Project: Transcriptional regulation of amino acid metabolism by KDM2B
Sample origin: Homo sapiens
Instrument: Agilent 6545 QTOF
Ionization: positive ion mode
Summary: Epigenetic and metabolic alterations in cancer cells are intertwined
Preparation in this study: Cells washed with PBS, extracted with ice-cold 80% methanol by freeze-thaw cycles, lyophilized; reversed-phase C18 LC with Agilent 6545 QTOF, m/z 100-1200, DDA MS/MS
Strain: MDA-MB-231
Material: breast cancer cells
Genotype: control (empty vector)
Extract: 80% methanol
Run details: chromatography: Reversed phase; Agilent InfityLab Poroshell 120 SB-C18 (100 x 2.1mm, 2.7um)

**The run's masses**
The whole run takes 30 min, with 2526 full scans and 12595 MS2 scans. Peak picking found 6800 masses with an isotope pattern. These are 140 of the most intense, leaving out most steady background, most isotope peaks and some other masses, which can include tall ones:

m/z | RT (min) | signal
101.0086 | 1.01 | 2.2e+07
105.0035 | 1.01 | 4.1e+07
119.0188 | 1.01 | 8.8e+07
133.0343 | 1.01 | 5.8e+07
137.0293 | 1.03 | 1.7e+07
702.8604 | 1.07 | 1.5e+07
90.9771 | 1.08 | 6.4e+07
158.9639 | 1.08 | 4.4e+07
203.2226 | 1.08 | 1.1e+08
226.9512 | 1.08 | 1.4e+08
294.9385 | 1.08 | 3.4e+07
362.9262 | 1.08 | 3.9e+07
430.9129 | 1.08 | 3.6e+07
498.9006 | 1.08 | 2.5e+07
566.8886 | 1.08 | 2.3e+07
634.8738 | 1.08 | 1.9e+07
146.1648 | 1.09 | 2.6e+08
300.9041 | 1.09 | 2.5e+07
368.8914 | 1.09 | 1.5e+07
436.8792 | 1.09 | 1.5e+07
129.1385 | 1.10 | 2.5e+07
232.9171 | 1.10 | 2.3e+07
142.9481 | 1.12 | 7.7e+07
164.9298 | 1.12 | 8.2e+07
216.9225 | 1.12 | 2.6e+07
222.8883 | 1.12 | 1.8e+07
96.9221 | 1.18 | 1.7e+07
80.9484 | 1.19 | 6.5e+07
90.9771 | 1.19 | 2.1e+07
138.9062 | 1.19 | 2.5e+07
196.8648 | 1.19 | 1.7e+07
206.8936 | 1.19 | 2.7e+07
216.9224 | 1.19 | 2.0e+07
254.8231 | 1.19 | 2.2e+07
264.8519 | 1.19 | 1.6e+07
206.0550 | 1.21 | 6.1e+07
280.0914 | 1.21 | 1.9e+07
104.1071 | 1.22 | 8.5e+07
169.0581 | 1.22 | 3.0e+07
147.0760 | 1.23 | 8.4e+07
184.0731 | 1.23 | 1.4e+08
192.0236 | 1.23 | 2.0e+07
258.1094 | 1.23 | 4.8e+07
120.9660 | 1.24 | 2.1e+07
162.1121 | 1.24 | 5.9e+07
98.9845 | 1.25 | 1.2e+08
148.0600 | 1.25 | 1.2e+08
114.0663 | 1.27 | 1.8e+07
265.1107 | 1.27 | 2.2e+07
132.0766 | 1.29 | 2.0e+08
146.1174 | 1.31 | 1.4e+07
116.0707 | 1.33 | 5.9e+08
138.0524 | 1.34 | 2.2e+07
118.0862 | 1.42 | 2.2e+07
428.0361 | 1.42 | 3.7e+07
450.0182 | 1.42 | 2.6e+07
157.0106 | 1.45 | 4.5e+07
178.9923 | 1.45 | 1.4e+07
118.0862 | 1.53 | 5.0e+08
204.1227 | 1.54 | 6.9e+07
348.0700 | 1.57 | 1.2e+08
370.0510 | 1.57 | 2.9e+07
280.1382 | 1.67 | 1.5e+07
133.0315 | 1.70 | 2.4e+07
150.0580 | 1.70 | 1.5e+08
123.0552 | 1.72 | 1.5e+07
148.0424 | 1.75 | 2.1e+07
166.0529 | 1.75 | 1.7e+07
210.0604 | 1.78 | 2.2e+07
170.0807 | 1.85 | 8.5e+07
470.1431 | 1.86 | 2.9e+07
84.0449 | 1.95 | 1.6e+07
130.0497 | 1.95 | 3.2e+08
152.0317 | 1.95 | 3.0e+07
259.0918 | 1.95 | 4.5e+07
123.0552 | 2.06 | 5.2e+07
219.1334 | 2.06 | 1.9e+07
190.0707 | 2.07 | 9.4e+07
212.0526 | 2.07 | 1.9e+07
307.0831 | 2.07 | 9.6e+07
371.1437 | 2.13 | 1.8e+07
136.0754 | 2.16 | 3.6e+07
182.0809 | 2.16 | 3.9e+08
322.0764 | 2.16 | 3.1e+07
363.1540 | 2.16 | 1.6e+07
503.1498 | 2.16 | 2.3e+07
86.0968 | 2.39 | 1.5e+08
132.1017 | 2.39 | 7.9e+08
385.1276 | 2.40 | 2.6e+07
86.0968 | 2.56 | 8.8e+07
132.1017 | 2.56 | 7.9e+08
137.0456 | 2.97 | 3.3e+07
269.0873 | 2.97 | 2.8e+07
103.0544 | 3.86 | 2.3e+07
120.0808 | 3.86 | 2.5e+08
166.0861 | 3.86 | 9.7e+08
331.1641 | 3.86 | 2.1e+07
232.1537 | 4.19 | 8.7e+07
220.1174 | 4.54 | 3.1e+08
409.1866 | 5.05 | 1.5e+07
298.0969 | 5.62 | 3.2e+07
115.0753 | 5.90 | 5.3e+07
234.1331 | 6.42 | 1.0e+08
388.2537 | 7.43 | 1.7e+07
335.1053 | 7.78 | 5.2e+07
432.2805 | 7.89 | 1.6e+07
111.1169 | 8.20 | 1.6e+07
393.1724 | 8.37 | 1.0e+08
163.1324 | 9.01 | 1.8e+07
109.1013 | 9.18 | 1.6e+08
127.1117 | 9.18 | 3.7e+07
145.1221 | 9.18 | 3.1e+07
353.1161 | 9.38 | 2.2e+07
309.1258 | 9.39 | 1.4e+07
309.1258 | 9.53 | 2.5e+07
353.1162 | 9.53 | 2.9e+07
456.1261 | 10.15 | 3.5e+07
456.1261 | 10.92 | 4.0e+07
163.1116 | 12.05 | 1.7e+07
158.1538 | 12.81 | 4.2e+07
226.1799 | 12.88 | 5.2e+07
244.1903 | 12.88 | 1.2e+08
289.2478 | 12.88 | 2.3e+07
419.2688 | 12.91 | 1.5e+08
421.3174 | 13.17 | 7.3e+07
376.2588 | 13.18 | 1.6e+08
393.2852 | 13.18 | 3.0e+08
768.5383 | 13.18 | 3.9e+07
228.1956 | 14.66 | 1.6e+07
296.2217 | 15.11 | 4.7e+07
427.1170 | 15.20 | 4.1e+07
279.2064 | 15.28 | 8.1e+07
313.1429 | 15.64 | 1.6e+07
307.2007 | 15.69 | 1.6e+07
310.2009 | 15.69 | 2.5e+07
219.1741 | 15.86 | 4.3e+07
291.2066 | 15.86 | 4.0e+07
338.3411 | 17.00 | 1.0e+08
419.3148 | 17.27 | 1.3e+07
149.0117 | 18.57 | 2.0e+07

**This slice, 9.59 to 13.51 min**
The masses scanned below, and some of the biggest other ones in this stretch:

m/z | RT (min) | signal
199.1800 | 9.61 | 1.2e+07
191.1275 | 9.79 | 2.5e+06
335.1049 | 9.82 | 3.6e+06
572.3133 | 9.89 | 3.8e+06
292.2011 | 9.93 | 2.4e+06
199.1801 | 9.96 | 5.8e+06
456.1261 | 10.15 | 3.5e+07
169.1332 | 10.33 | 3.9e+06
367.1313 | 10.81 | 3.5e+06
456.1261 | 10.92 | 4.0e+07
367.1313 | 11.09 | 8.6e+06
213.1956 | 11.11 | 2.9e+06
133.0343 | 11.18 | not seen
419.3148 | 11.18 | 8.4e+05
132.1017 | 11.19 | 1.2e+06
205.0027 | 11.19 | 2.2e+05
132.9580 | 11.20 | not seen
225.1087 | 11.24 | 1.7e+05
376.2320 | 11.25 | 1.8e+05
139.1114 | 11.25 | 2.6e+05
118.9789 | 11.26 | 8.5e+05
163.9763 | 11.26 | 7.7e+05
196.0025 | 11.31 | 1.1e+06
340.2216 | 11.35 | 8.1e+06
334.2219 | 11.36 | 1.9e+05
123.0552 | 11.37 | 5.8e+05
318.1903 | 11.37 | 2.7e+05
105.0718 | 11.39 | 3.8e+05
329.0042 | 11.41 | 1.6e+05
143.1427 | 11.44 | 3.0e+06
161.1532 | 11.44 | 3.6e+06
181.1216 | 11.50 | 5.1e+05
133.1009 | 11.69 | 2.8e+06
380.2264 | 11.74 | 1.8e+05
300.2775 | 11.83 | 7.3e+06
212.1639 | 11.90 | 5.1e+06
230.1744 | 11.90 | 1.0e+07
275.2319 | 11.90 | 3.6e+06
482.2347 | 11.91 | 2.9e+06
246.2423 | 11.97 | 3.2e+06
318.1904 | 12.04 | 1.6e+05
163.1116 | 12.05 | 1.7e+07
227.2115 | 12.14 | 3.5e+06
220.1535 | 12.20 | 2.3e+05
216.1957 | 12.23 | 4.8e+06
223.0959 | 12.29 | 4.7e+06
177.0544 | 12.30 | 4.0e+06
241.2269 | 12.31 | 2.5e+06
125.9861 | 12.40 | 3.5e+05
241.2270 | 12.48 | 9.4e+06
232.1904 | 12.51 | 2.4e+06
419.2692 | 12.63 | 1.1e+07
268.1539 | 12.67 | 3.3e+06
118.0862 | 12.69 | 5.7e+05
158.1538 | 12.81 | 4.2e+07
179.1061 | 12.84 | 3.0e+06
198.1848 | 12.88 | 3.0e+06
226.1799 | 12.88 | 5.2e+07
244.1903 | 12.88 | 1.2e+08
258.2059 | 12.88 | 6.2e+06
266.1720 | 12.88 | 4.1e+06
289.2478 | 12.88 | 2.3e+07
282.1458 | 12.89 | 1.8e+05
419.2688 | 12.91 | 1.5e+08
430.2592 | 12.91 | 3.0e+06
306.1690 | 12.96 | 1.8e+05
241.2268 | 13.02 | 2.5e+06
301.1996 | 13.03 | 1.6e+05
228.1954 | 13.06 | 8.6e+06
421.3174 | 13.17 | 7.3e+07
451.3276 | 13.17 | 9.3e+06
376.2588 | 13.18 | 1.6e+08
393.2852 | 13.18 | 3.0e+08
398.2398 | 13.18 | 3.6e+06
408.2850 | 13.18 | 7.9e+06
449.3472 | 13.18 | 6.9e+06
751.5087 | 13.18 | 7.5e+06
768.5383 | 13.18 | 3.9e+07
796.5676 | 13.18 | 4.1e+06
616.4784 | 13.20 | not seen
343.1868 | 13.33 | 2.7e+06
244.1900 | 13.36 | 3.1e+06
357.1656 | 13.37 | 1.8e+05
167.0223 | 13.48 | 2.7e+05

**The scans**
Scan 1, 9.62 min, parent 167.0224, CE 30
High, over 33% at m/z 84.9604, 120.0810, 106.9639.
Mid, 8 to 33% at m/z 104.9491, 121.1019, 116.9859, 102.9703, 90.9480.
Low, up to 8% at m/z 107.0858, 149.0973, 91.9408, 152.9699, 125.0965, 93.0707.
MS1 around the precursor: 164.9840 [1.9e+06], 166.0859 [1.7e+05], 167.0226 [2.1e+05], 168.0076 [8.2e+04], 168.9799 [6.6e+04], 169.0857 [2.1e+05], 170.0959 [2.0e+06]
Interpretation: Likely inorganic or metal-containing ion. Confidence 0.80.

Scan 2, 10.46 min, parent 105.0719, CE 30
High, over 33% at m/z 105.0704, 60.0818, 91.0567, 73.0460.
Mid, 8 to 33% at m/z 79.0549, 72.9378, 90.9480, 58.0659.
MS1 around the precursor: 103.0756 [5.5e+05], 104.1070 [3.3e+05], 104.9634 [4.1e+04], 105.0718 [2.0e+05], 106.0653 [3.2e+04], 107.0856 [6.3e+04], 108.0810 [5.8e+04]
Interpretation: Losses from the precursor: CH4O to 73.0460. Fragments with one fitting formula: 79.0549 C6H7+.

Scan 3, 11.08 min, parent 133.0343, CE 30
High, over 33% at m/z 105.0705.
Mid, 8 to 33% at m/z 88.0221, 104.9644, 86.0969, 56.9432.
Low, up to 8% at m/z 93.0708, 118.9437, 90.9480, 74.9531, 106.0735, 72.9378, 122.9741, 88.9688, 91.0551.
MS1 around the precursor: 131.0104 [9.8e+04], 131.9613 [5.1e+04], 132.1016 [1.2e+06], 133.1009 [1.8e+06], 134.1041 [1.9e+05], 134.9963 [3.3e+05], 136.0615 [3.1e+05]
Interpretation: No confident match or formula.

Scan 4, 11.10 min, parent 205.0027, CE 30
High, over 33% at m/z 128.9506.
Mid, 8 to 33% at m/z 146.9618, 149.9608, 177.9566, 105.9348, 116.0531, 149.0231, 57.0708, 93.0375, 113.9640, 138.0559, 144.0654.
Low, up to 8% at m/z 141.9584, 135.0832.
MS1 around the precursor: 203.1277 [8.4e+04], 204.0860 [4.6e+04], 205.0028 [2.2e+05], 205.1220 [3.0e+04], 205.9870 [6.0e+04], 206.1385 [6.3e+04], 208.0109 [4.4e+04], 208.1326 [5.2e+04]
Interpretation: Likely inorganic or metal-containing ion. Confidence 0.80.

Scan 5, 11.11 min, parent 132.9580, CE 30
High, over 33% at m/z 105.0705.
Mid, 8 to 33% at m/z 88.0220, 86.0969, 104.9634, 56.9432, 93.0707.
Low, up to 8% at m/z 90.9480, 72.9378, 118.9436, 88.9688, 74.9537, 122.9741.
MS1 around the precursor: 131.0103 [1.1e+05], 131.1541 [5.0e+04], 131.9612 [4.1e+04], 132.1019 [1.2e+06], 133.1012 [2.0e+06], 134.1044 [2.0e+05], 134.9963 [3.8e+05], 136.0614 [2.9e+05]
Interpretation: Losses from the precursor: CO to 104.9634.

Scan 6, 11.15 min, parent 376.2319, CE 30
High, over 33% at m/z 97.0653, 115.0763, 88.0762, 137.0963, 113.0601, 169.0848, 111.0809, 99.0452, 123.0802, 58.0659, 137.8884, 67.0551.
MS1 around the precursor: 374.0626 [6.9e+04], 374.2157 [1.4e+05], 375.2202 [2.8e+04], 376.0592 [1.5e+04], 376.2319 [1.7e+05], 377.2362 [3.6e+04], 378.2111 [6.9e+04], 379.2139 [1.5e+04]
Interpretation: Tentative composition C18H34NO7+. Confidence 0.74.
Peaks: 58.0659: C3H8N+; 67.0551: C5H7+; 88.0762: C4H10NO+; 97.0653: C6H9O+; 99.0452: C5H7O2+; 111.0809: C7H11O+; 113.0601: C6H9O2+; 115.0763: C6H11O2+; 123.0802: C8H11O+; 137.0963: C9H13O+

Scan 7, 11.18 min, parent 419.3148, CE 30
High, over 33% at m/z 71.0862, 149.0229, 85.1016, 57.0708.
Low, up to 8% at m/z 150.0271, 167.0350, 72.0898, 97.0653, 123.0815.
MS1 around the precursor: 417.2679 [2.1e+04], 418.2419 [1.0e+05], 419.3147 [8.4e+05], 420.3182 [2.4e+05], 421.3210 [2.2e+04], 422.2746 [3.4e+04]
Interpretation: Fragments with one fitting formula: 85.1016 C6H13+, 71.0862 C5H11+.

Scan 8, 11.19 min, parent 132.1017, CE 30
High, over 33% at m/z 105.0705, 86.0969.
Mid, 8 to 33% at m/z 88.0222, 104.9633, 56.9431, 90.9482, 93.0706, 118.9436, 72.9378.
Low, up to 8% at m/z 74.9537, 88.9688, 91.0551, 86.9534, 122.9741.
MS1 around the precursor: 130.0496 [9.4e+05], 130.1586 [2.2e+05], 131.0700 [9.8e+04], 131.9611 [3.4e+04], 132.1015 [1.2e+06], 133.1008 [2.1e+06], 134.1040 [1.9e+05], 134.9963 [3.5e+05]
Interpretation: Ion formula C6H14NO2+; adduct and structure open. Some main peaks are unassigned, so the spectrum may be mixed.

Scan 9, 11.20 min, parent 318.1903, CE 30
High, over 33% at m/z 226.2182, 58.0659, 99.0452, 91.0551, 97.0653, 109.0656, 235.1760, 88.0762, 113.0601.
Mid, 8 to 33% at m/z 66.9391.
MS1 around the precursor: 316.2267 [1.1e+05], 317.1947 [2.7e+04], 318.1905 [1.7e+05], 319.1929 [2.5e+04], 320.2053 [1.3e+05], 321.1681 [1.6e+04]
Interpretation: Tentative composition C15H28NO6+. Confidence 0.79.
Peaks: 58.0659: C3H8N+; 88.0762: C4H10NO+; 91.0551: C7H7+; 97.0653: C6H9O+; 99.0452: C5H7O2+; 109.0656: C7H9O+; 113.0601: C6H9O2+

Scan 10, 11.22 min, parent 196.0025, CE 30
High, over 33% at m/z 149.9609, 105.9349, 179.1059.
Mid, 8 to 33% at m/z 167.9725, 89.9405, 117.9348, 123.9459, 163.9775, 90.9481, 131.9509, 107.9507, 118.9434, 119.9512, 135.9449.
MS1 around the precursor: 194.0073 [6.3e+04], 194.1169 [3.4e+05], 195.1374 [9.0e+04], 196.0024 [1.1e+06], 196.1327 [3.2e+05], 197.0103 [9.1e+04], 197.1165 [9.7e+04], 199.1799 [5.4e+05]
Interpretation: Likely inorganic or metal-containing ion. Confidence 0.80.

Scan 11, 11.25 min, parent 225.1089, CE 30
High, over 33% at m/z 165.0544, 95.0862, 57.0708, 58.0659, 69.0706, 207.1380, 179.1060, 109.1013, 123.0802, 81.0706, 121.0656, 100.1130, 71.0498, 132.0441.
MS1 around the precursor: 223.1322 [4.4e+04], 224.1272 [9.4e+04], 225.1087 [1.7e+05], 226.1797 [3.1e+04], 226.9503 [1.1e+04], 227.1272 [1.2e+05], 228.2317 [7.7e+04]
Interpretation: Ion C10H18NaO4+, likely [M+Na]+ of C10H18O4; structure open. Another ion of the same compound would help confirm this. Confidence 0.92.
Peaks: 57.0708: C4H9+; 69.0706: C5H9+; 71.0498: C4H7O+; 81.0706: C6H9+; 95.0862: C7H11+; 109.1013: C8H13+; 121.0656: C8H9O+; 123.0802: C8H11O+

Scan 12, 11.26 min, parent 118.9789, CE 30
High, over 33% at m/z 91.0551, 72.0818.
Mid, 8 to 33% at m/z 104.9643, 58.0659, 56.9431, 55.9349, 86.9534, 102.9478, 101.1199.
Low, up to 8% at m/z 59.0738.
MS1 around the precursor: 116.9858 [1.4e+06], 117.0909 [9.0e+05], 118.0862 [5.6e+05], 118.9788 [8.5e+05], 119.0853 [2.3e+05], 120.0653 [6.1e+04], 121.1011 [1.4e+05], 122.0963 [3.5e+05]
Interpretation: Likely inorganic or metal-containing ion. A better scan would help confirm this. Confidence 0.78.

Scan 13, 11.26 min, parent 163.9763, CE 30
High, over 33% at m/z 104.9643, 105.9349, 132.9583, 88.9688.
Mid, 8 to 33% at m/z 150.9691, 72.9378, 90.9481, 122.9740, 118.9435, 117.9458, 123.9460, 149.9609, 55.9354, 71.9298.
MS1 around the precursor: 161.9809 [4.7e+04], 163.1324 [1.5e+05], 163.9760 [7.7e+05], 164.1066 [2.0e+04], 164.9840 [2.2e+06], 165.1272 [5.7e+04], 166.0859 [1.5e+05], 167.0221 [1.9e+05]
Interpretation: Likely inorganic or metal-containing ion. Confidence 0.80.

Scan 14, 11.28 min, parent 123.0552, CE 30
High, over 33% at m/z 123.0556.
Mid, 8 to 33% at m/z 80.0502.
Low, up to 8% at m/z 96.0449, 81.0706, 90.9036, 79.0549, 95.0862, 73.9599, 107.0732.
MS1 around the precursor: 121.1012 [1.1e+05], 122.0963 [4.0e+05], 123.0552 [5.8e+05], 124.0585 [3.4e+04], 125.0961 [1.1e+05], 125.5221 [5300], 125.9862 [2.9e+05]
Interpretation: Likely Nicotinamide, NC(=O)c1cccnc1 (C6H6N2O, [M+H]+). Confidence 0.88.
Peaks: 80.0502: C5H6N+ loss of HNCO; 96.0449: C5H6NO+ loss of HCN; 123.0556: C6H7N2O+ (precursor)
Candidates for C6H6N2O [M+H]+, with the chance of each: 0.88 Nicotinamide, NC(=O)c1cccnc1; 0.06 Isonicotinamide, NC(=O)c1ccncc1; 0.06 none of these

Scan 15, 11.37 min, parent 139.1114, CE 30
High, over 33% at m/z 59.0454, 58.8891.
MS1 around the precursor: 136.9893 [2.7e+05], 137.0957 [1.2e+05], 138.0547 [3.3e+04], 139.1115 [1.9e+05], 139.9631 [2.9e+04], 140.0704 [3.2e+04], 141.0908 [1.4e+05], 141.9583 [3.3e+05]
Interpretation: Tentative composition C9H15O+. A better scan would help confirm this.

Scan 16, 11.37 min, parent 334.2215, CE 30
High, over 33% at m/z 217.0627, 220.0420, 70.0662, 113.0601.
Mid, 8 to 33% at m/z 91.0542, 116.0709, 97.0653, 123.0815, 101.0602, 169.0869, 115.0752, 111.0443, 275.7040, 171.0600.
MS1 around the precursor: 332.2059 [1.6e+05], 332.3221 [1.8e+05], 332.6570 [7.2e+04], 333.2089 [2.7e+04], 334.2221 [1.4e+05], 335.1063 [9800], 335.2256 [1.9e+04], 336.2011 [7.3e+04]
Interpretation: Tentative composition C16H32NO6+. A better scan would help confirm this. Confidence 0.84.
Peaks: 70.0662: C4H8N+; 91.0542: C7H7+; 97.0653: C6H9O+; 101.0602: C5H9O2+; 111.0443: C6H7O2+; 113.0601: C6H9O2+; 115.0752: C6H11O2+; 116.0709: C5H10NO2+; 123.0815: C8H11O+; 169.0869: C9H13O3+

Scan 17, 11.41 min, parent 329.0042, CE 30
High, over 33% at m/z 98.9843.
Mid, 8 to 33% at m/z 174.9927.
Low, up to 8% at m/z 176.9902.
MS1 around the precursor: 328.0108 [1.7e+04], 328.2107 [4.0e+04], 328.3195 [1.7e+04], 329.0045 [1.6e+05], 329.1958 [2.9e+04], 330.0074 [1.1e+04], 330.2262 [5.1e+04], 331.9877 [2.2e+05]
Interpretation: Tentative formulas, best first: C6H11N4O8P2+, score 0.12; C7H11ClN4O7P+, score 0.09.

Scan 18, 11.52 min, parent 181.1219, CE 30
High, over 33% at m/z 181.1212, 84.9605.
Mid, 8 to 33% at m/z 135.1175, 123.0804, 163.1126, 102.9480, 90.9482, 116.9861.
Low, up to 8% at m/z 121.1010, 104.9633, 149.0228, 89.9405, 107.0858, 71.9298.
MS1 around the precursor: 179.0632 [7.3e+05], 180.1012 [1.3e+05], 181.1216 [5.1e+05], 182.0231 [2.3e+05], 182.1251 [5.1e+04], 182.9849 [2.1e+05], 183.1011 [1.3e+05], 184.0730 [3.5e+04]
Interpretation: Losses from the precursor: H2O to 163.1126, CH2O2 to 135.1175, C2H4O2 to 121.1010. Fragments with one fitting formula: 163.1126 C11H15O+, 135.1175 C10H15+, 123.0804 C8H11O+, 121.1010 C9H13+, 107.0858 C8H11+.

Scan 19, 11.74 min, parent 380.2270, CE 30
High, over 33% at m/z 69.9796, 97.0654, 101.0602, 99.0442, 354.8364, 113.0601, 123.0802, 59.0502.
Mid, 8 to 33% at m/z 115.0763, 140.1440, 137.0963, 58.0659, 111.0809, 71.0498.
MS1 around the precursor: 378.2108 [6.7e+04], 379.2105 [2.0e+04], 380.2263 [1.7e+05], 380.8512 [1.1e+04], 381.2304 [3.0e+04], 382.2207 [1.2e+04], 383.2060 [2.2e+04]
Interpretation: Ion formula C17H34NO8+; adduct and structure open. Confidence 0.95.
Peaks: 59.0502: C3H7O+; 71.0498: C4H7O+; 97.0654: C6H9O+; 99.0442: C5H7O2+; 101.0602: C5H9O2+; 111.0809: C7H11O+; 113.0601: C6H9O2+; 115.0763: C6H11O2+; 123.0802: C8H11O+; 137.0963: C9H13O+

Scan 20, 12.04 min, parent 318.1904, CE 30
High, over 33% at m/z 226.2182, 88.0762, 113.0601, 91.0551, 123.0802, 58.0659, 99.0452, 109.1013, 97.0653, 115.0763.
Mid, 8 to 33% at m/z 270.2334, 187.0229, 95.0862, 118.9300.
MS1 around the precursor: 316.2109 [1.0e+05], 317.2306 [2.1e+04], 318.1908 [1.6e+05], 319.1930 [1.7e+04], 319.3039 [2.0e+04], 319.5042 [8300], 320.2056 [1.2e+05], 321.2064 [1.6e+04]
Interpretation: Tentative composition C15H28NO6+. A better scan would help confirm this. Confidence 0.77.
Peaks: 58.0659: C3H8N+; 88.0762: C4H10NO+; 91.0551: C7H7+; 95.0862: C7H11+; 97.0653: C6H9O+; 99.0452: C5H7O2+; 109.1013: C8H13+; 113.0601: C6H9O2+; 115.0763: C6H11O2+; 123.0802: C8H11O+

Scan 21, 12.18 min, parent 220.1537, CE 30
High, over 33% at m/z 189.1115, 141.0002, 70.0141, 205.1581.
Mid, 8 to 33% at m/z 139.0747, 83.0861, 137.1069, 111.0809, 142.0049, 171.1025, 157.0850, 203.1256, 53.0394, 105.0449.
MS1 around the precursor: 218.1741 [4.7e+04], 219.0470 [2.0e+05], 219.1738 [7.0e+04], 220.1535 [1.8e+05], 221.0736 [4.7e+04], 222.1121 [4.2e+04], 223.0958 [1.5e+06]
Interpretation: Ion C10H22NO4+, likely [M+NH4]+ of C10H18O4; structure open.

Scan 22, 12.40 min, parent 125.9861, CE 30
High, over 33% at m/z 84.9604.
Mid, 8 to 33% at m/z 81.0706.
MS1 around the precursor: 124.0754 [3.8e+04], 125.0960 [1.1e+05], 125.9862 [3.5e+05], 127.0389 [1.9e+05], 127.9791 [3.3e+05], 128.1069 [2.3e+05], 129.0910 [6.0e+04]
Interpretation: Likely inorganic or metal-containing ion. Confidence 0.80.

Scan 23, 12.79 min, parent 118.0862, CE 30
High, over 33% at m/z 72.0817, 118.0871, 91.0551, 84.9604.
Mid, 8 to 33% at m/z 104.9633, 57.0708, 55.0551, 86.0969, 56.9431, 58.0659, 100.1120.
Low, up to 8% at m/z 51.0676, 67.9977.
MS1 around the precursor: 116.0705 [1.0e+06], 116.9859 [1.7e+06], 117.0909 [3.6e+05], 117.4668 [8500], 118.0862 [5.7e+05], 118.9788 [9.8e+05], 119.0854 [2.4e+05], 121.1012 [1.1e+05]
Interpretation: Ion formula C5H12NO2+; adduct and structure open.

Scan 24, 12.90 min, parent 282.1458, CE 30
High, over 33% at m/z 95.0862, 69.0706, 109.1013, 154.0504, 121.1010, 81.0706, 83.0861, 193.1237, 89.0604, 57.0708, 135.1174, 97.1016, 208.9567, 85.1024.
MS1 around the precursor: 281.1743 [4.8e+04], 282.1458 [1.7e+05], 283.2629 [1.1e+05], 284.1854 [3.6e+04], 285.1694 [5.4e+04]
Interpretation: Ion C13H25KNO3+, likely [M+K]+ of C13H25NO3; structure open. Another ion of the same compound would help confirm this. Confidence 0.79.
Peaks: 57.0708: C4H9+; 69.0706: C5H9+; 81.0706: C6H9+; 83.0861: C6H11+; 85.1024: C6H13+; 95.0862: C7H11+; 97.1016: C7H13+; 109.1013: C8H13+; 121.1010: C9H13+; 135.1174: C10H15+; 193.1237: C12H17O2+

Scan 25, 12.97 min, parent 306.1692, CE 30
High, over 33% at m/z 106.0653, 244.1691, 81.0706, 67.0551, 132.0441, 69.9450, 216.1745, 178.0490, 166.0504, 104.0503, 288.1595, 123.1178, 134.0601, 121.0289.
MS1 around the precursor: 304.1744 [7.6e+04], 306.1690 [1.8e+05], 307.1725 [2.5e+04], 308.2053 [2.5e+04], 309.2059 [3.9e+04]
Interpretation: Ion C17H24NO4+, likely [M+H]+ of C17H23NO4; structure open. Confidence 0.86.
Peaks: 67.0551: C5H7+; 81.0706: C6H9+; 104.0503: C7H6N+; 106.0653: C7H8N+; 121.0289: C7H5O2+; 123.1178: C9H15+; 132.0441: C8H6NO+; 134.0601: C8H8NO+; 166.0504: C8H8NO3+; 216.1745: C15H22N+ loss of C2H2O4; 288.1595: C17H22NO3+ loss of H2O

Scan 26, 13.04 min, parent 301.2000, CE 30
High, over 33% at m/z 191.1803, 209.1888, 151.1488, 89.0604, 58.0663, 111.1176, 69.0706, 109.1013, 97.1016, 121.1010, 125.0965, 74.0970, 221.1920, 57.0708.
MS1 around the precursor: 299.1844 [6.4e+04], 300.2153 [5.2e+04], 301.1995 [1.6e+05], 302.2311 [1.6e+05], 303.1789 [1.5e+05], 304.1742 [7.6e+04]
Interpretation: Ion C16H29O5+, likely [M+H]+ of C16H28O5; structure open. Confidence 0.76.
Peaks: 57.0708: C4H9+; 69.0706: C5H9+; 89.0604: C4H9O2+; 97.1016: C7H13+; 109.1013: C8H13+; 111.1176: C8H15+; 121.1010: C9H13+; 125.0965: C8H13O+; 151.1488: C11H19+; 191.1803: C14H23+

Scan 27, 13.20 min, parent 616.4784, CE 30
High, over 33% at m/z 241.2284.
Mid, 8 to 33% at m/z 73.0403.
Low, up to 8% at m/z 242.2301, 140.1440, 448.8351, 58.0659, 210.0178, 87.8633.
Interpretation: Fragments with one fitting formula: 73.0403 C2H5N2O+. Tentative formulas, best first: C35H62N5O4+, score 0.09.

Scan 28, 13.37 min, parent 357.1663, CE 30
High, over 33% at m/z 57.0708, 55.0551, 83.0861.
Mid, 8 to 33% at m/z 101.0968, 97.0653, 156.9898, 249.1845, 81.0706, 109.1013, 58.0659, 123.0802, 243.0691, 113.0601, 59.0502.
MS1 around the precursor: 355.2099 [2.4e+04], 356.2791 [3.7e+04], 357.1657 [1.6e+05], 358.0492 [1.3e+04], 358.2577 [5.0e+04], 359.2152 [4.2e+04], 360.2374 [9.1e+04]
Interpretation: Tentative composition C19H26NaO5+. Confidence 0.60.
Peaks: 55.0551: C4H7+; 57.0708: C4H9+; 59.0502: C3H7O+; 81.0706: C6H9+; 83.0861: C6H11+; 97.0653: C6H9O+; 101.0968: C6H13O+; 109.1013: C8H13+; 113.0601: C6H9O2+; 123.0802: C8H11O+

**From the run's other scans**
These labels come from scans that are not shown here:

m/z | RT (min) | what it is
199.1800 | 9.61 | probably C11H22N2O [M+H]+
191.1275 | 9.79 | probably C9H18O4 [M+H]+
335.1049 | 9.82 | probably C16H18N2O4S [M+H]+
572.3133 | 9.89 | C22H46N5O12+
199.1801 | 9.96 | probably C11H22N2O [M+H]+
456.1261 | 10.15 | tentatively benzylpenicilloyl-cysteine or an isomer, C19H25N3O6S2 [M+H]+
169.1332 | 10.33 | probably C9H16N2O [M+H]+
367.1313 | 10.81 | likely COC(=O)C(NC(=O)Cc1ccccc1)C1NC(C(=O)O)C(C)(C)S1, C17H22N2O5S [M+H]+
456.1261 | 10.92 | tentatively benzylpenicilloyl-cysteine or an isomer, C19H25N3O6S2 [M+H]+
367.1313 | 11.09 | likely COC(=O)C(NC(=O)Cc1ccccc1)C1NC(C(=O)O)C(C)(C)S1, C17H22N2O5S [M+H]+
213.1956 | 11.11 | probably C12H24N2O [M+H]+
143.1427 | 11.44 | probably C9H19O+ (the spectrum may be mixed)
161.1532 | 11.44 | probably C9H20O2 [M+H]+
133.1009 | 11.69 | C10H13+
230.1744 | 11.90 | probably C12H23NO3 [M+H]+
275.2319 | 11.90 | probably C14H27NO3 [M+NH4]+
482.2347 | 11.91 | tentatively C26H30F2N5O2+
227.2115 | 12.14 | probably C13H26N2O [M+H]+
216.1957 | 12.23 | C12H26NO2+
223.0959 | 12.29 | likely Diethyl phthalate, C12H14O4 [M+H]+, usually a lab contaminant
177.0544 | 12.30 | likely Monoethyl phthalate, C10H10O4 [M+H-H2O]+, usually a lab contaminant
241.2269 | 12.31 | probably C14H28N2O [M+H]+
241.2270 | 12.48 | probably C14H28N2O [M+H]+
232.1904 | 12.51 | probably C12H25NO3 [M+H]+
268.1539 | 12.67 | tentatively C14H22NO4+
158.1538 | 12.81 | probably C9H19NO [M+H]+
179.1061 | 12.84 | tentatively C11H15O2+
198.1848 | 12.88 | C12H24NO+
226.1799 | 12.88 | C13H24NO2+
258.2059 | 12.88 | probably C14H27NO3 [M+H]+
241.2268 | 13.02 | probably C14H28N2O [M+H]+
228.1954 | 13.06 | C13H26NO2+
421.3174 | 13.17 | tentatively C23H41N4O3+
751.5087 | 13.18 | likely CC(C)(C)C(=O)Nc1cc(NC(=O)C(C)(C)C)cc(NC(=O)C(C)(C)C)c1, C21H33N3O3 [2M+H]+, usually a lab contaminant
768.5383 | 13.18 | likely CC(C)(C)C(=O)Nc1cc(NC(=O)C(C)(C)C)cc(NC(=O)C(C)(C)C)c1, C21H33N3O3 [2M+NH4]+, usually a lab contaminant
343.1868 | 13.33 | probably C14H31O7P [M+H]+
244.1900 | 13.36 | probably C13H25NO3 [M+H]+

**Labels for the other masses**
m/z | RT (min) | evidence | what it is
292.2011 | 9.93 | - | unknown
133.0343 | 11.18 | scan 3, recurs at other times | unknown (perhaps background, or a peak's tail)
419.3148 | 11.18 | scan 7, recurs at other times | unknown (perhaps background, or a peak's tail)
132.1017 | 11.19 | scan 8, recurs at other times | probably C6H14NO2+ (the spectrum may be mixed) (perhaps background, or a peak's tail)
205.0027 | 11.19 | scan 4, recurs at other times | probably an inorganic or metal-containing ion (perhaps background, or a peak's tail)
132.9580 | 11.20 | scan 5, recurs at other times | unknown (perhaps background, or a peak's tail)
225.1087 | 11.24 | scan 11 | probably C10H18O4 [M+Na]+
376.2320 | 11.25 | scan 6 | tentatively C18H34NO7+
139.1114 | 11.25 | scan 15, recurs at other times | tentatively C9H15O+ (perhaps background, or a peak's tail)
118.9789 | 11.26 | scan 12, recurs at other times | probably an inorganic or metal-containing ion (perhaps background, or a peak's tail)
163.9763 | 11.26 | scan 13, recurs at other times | probably an inorganic or metal-containing ion (perhaps background, or a peak's tail)
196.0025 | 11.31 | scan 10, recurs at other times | probably an inorganic or metal-containing ion (perhaps background, or a peak's tail)
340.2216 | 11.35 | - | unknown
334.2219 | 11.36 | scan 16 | tentatively C16H32NO6+
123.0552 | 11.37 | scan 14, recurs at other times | likely Nicotinamide, C6H6N2O [M+H]+ (perhaps background, or a peak's tail)
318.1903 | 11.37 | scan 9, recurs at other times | tentatively C15H28NO6+ (perhaps background, or a peak's tail)
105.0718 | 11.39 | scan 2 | unknown
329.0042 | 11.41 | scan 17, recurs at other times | unknown (perhaps background, or a peak's tail)
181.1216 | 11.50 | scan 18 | unknown
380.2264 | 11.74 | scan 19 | C17H34NO8+
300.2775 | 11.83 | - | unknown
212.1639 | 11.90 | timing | probably [M+H-H2O]+ of the molecule that gives 230.1744 (C12H23NO3)
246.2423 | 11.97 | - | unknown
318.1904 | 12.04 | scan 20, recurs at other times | tentatively C15H28NO6+ (perhaps background, or a peak's tail)
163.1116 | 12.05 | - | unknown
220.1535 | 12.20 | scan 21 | probably C10H18O4 [M+NH4]+
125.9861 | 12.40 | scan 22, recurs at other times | probably an inorganic or metal-containing ion (perhaps background, or a peak's tail)
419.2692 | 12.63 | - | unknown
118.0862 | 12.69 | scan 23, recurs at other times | probably C5H12NO2+ (perhaps background, or a peak's tail)
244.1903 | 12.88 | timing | probably [M+H]+ of the molecule that gives 282.1458 (C13H25NO3)
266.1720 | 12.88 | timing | probably [M+Na]+ of the molecule that gives 282.1458 (C13H25NO3)
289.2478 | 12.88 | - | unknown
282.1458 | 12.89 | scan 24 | probably C13H25NO3 [M+K]+
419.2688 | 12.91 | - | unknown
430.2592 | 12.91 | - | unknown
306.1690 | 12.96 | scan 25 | probably C17H23NO4 [M+H]+
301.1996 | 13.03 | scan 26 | probably C16H28O5 [M+H]+
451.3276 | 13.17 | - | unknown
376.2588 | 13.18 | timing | probably [M+H]+ of the molecule that gives 768.5383 (C21H33N3O3), usually a lab contaminant
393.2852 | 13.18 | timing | probably [M+NH4]+ of the molecule that gives 768.5383 (C21H33N3O3), usually a lab contaminant
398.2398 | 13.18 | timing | probably [M+Na]+ of the molecule that gives 751.5087 (C21H33N3O3), usually a lab contaminant
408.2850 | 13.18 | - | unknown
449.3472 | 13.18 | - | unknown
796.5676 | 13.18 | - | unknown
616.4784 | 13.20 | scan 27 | unknown
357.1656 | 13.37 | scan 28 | tentatively C19H26NaO5+
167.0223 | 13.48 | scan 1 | probably an inorganic or metal-containing ion

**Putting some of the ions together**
- At 11.90 min, 2 masses probably come from one molecule, C12H23NO3: 230.1744 [M+H]+ and 212.1639 [M+H-H2O]+.
- At 12.89 min, 3 masses probably come from one molecule, C13H25NO3: 282.1458 [M+K]+, 244.1903 [M+H]+ and 266.1720 [M+Na]+.
- At 13.18 min, 3 masses probably come from one molecule, likely CC(C)(C)C(=O)Nc1cc(NC(=O)C(C)(C)C)cc(NC(=O)C(C)(C)C)c1 (C21H33N3O3), usually a lab contaminant: 768.5383 [2M+NH4]+, 376.2588 [M+H]+ and 393.2852 [M+NH4]+.
- At 13.18 min, 2 masses probably come from one molecule, likely CC(C)(C)C(=O)Nc1cc(NC(=O)C(C)(C)C)cc(NC(=O)C(C)(C)C)c1 (C21H33N3O3), usually a lab contaminant: 751.5087 [2M+H]+ and 398.2398 [M+Na]+.